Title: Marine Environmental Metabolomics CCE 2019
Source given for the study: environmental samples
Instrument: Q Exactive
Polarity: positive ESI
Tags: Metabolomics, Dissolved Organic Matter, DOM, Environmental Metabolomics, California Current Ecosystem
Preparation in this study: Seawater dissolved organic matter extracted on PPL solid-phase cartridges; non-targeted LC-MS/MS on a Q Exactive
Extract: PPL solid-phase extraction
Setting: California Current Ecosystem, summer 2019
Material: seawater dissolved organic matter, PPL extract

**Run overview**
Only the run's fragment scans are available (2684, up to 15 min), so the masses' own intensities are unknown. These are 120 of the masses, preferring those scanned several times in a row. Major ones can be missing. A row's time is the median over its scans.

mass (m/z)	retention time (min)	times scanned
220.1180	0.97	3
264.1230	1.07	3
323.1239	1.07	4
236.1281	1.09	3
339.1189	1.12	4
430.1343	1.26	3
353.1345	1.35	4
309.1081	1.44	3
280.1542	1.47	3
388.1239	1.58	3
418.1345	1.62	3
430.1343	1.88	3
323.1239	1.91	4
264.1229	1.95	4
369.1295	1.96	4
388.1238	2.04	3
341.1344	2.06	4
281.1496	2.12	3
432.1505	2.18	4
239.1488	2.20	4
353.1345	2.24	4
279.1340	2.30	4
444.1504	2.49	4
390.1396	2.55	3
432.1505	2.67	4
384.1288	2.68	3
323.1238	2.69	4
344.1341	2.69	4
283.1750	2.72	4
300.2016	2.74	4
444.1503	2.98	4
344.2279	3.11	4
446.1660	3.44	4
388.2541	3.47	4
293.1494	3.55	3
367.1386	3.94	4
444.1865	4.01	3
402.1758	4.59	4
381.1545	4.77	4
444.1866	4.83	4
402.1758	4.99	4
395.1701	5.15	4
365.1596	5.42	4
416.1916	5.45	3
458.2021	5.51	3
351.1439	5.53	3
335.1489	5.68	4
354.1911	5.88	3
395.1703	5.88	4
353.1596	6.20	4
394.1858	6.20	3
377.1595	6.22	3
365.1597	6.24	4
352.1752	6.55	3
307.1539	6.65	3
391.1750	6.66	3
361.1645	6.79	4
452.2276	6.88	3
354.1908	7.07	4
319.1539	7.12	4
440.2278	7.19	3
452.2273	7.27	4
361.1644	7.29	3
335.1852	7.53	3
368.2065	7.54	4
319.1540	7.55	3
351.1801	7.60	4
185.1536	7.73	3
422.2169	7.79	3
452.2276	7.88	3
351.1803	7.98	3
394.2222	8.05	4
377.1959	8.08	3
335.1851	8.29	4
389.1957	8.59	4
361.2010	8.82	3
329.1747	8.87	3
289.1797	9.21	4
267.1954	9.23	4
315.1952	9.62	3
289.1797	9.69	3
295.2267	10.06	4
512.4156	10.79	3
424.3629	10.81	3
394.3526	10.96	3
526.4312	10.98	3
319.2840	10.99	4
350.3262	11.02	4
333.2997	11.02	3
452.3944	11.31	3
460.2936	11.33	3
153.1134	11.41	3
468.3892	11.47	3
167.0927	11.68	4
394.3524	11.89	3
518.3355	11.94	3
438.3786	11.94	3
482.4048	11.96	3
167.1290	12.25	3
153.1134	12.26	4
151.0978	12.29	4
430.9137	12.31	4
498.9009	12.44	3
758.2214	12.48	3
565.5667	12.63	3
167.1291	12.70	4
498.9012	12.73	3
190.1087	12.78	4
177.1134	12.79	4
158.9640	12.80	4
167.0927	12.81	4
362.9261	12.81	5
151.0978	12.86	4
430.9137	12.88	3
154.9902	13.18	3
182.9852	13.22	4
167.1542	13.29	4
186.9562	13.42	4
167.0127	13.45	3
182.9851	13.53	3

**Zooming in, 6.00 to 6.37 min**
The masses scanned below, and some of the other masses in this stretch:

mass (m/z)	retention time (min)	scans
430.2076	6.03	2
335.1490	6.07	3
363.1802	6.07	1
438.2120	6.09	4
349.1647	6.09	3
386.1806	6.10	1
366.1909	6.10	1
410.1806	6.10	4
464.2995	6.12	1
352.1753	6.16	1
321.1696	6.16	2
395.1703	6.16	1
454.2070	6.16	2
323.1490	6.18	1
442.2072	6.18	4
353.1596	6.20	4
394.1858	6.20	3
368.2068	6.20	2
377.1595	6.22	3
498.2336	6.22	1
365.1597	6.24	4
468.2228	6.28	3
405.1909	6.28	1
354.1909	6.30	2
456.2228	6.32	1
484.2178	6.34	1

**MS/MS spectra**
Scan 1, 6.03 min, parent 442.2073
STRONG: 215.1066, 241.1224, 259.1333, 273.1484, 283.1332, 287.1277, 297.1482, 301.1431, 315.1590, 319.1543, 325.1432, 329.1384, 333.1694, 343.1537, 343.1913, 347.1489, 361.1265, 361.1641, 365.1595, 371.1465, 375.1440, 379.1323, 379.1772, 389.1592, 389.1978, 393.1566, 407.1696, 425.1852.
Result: Ion C21H32NO9+, likely [M+NH4]+ of C21H28O9; structure open.

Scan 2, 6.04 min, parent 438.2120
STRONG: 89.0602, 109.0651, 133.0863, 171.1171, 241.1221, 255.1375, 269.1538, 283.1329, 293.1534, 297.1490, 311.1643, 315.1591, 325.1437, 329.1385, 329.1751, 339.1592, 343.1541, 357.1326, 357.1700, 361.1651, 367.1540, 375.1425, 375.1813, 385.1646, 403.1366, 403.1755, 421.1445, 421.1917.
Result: Ion C22H32NO8+, likely [M+NH4]+ of C22H28O8; structure open.

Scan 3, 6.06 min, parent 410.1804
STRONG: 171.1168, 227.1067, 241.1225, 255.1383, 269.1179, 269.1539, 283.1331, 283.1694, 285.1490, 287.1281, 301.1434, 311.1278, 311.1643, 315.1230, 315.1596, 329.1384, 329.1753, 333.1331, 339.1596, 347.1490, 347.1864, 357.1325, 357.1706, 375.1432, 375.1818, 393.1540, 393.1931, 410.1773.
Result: Ion C20H28NO8+, likely [M+NH4]+ of C20H24O8; structure open.

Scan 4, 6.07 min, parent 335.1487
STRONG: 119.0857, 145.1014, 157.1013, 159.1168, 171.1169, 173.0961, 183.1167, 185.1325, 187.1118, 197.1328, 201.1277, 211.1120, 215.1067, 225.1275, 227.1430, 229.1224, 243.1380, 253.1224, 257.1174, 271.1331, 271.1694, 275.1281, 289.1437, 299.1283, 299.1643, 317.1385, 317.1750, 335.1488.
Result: Ion C18H23O6+, likely [M+H]+ of C18H22O6; structure open. Confidence 0.76.
Peak assignments: 119.0857 C9H11+; 159.1168 C12H15+; 171.1169 C13H15+; 183.1167 C14H15+; 185.1325 C14H17+; 187.1118 C13H15O+; 197.1328 C15H17+; 201.1277 C14H17O+; 211.1120 C15H15O+; 215.1067 C14H15O2+; 225.1275 C16H17O+; 227.1430 C16H19O+; 229.1224 C15H17O2+; 243.1380 C16H19O2+; 253.1224 C17H17O2+; 257.1174 C16H17O3+; 271.1331 C17H19O3+; 275.1281 C16H19O4+; 289.1437 C17H21O4+; 299.1283 C18H19O4+; 317.1385 C18H21O5+; 335.1488 precursor

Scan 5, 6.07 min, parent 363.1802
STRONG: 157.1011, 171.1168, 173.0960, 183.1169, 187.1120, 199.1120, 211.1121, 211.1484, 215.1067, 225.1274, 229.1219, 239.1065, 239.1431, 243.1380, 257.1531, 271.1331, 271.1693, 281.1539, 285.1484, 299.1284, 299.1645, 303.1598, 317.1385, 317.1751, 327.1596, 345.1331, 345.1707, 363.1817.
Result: Ion C20H27O6+, likely [M+H]+ of C20H26O6; structure open. Confidence 0.90.
Peak assignments: 171.1168 C13H15+; 183.1169 C14H15+; 187.1120 C13H15O+; 199.1120 C14H15O+; 211.1121 C15H15O+; 211.1484 C16H19+; 215.1067 C14H15O2+; 225.1274 C16H17O+; 239.1431 C17H19O+; 243.1380 C16H19O2+; 271.1331 C17H19O3+; 281.1539 C19H21O2+; 299.1284 C18H19O4+; 299.1645 C19H23O3+; 303.1598 C18H23O4+; 317.1751 C19H25O4+; 327.1596 C20H23O4+; 345.1707 C20H25O5+; 363.1817 precursor

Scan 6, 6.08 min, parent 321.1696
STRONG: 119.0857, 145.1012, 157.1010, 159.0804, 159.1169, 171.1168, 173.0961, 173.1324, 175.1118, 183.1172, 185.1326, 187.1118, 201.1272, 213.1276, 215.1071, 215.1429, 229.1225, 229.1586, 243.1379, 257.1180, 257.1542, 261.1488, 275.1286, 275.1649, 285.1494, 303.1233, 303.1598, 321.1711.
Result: Ion C18H25O5+, likely [M+H]+ of C18H24O5; structure open. Confidence 0.88.
Peak assignments: 119.0857 C9H11+; 159.0804 C11H11O+; 159.1169 C12H15+; 171.1168 C13H15+; 173.1324 C13H17+; 175.1118 C12H15O+; 183.1172 C14H15+; 185.1326 C14H17+; 187.1118 C13H15O+; 201.1272 C14H17O+; 213.1276 C15H17O+; 215.1071 C14H15O2+; 215.1429 C15H19O+; 229.1225 C15H17O2+; 229.1586 C16H21O+; 243.1379 C16H19O2+; 257.1180 C16H17O3+; 257.1542 C17H21O2+; 261.1488 C16H21O3+; 275.1286 C16H19O4+; 275.1649 C17H23O3+; 285.1494 C18H21O3+; 303.1598 C18H23O4+; 321.1711 precursor

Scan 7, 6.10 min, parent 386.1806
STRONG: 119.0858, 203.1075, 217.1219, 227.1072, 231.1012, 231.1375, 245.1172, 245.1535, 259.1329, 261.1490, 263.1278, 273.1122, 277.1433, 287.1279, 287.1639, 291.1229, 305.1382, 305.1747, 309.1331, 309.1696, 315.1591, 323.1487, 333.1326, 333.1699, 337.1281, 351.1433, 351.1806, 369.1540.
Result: Ion C18H28NO8+, likely [M+NH4]+ of C18H24O8; structure open.

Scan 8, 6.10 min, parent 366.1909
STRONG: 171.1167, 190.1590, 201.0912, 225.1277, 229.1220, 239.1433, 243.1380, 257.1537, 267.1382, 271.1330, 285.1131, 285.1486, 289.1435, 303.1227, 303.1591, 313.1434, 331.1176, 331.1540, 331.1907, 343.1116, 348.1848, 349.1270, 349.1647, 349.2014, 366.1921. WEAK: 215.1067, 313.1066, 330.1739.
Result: Ion C19H28NO6+, likely [M+NH4]+ of C19H24O6; structure open.

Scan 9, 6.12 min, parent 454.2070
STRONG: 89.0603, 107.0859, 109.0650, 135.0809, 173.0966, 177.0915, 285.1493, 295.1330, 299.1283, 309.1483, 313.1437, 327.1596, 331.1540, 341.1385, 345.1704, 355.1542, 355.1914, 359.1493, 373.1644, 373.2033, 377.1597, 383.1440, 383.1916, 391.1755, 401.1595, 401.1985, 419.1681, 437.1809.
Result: Ion C22H32NO9+, likely [M+NH4]+ of C22H28O9; structure open. Confidence 0.98.
Peak assignments: 89.0603 C4H9O2+; 107.0859 C8H11+; 109.0650 C7H9O+; 135.0809 C9H11O+; 177.0915 C11H13O2+; 285.1493 C18H21O3+; 313.1437 C19H21O4+; 327.1596 C20H23O4+; 341.1385 C20H21O5+; 345.1704 C20H25O5+; 355.1542 C21H23O5+; 359.1493 C20H23O6+; 377.1597 C20H25O7+; 391.1755 C21H27O7+; 437.1809 C22H29O9+

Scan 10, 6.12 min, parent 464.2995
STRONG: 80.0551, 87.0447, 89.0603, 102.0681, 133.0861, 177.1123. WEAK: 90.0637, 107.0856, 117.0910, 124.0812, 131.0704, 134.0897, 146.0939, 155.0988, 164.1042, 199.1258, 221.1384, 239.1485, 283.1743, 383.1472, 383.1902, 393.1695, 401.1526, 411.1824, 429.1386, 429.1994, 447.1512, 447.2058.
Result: By mass alone: 89.0603 C4H9O2+, 87.0447 C4H7O2+. Ranked ion formulas (unconfirmed): C26H42NO6+, score 0.15. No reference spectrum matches.

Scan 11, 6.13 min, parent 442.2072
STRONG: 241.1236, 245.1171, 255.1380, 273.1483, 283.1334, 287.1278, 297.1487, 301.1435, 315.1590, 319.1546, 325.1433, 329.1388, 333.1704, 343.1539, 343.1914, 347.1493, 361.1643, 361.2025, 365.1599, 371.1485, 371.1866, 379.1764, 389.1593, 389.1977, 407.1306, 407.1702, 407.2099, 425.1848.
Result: Ion C21H32NO9+, likely [M+NH4]+ of C21H28O9; structure open.

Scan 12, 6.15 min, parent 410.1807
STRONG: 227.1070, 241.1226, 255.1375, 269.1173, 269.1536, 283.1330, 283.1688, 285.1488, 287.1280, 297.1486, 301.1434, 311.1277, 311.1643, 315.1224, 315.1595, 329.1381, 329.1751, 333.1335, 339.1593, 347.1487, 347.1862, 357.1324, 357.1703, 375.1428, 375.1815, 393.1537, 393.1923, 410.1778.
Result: Composition C20H28NO8+; not identified further. This ion alone may not settle the call.

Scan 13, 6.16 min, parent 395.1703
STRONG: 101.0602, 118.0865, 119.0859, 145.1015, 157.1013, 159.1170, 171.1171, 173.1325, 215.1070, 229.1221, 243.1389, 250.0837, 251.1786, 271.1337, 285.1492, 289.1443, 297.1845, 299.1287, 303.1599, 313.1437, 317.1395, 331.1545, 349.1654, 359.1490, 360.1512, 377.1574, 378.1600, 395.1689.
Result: Mass differences fit CH2O2 to 349.1654, CH2O2 + H2O to 331.1545, C6H12O6 to 215.1070. By mass alone: 171.1171 C13H15+, 159.1170 C12H15+, 119.0859 C9H11+, 118.0865 C5H12NO2+, 101.0602 C5H9O2+. Formula: undetermined. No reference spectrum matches.

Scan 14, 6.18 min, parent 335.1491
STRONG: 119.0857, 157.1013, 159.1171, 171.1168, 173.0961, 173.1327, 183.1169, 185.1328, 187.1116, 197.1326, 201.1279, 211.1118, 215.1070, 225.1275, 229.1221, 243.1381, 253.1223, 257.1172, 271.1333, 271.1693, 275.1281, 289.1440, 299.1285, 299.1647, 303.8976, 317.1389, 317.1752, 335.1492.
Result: Ion C18H23O6+, likely [M+H]+ of C18H22O6; structure open. Confidence 0.74.
Peak assignments: 119.0857 C9H11+; 159.1171 C12H15+; 171.1168 C13H15+; 173.1327 C13H17+; 183.1169 C14H15+; 185.1328 C14H17+; 187.1116 C13H15O+; 197.1326 C15H17+; 201.1279 C14H17O+; 211.1118 C15H15O+; 215.1070 C14H15O2+; 225.1275 C16H17O+; 243.1381 C16H19O2+; 271.1333 C17H19O3+; 275.1281 C16H19O4+; 289.1440 C17H21O4+; 299.1285 C18H19O4+; 317.1389 C18H21O5+; 335.1492 precursor

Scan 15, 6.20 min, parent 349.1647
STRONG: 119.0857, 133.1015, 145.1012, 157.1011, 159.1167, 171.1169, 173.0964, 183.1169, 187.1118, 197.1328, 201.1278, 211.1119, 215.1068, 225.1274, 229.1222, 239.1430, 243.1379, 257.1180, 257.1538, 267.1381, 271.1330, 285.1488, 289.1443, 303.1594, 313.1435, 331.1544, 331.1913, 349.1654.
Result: Ion C19H25O6+, likely [M+H]+ of C19H24O6; structure open. Confidence 0.89.
Peak assignments: 119.0857 C9H11+; 159.1167 C12H15+; 171.1169 C13H15+; 183.1169 C14H15+; 187.1118 C13H15O+; 197.1328 C15H17+; 201.1278 C14H17O+; 211.1119 C15H15O+; 215.1068 C14H15O2+; 225.1274 C16H17O+; 229.1222 C15H17O2+; 239.1430 C17H19O+; 257.1180 C16H17O3+; 257.1538 C17H21O2+; 267.1381 C18H19O2+; 271.1330 C17H19O3+; 285.1488 C18H21O3+; 289.1443 C17H21O4+; 303.1594 C18H23O4+; 331.1544 C19H23O5+; 349.1654 precursor

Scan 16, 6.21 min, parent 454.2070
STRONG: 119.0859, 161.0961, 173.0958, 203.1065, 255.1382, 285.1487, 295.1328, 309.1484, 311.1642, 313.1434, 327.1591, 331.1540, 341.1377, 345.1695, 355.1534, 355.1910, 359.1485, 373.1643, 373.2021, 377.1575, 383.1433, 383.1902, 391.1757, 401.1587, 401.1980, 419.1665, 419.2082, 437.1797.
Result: Composition C22H32NO9+; not identified further. This scan alone may not settle the call.

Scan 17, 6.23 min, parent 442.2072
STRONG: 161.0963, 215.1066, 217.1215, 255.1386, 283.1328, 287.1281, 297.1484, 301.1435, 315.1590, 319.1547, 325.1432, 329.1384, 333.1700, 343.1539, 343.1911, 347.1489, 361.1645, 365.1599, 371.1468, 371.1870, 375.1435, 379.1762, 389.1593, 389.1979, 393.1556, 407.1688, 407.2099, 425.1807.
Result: Ion C21H32NO9+, likely [M+NH4]+ of C21H28O9; structure open.

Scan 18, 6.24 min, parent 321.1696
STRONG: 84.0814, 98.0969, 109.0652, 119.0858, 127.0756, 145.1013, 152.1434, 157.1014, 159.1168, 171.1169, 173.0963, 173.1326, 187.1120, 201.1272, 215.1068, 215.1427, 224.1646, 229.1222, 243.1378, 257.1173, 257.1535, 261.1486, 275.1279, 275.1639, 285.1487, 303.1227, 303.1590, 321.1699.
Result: Mass differences fit 2 H2O to 285.1487, C2H6O to 275.1279, CH2O2 + H2O to 257.1535, C6H10O5 to 159.1168. By mass alone: 173.1326 C13H17+, 171.1169 C13H15+, 127.0756 C7H11O2+, 119.0858 C9H11+, 109.0652 C7H9O+, 98.0969 C6H12N+, 84.0814 C5H10N+. Formula: undetermined. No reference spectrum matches.

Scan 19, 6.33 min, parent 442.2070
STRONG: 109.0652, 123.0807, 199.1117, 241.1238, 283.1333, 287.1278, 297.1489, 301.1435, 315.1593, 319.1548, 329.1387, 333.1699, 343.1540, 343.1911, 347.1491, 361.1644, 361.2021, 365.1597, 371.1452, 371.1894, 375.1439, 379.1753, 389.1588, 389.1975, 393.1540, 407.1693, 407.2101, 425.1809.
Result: Ion C21H32NO9+, likely [M+NH4]+ of C21H28O9; structure open.

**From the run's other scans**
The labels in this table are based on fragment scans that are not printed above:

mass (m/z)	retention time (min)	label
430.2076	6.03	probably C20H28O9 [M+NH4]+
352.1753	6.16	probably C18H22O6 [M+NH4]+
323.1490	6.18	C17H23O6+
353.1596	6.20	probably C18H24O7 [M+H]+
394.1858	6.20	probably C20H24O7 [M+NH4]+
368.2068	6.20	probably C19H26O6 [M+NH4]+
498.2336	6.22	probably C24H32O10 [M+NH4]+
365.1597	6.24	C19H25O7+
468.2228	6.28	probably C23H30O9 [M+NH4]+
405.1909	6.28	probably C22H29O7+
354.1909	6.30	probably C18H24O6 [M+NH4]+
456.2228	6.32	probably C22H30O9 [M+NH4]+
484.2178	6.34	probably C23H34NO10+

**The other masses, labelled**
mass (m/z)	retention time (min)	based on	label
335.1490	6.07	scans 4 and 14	probably C18H22O6 [M+H]+
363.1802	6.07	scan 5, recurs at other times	probably C20H26O6 [M+H]+ (perhaps background, or a peak's tail)
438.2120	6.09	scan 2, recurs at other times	probably C22H28O8 [M+NH4]+ (perhaps background, or a peak's tail)
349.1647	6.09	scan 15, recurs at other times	probably C19H24O6 [M+H]+ (perhaps background, or a peak's tail)
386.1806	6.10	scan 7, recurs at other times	probably C18H24O8 [M+NH4]+ (perhaps background, or a peak's tail)
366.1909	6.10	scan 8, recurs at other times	probably C19H24O6 [M+NH4]+ (perhaps background, or a peak's tail)
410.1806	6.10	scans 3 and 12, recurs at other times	probably C20H24O8 [M+NH4]+ (perhaps background, or a peak's tail)
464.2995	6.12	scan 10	not assigned
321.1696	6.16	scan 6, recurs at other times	probably C18H24O5 [M+H]+ (perhaps background, or a peak's tail)
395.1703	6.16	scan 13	not assigned
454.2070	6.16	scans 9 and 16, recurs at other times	probably C22H28O9 [M+NH4]+ (perhaps background, or a peak's tail)
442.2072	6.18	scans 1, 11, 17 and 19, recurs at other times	probably C21H28O9 [M+NH4]+ (perhaps background, or a peak's tail)
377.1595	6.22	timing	probably [M+H]+ of the molecule that gives 394.1858 (C20H24O7)

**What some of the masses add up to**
- At 6.20 min, 2 masses probably come from one molecule, C20H24O7: 394.1858 [M+NH4]+ and 377.1595 [M+H]+.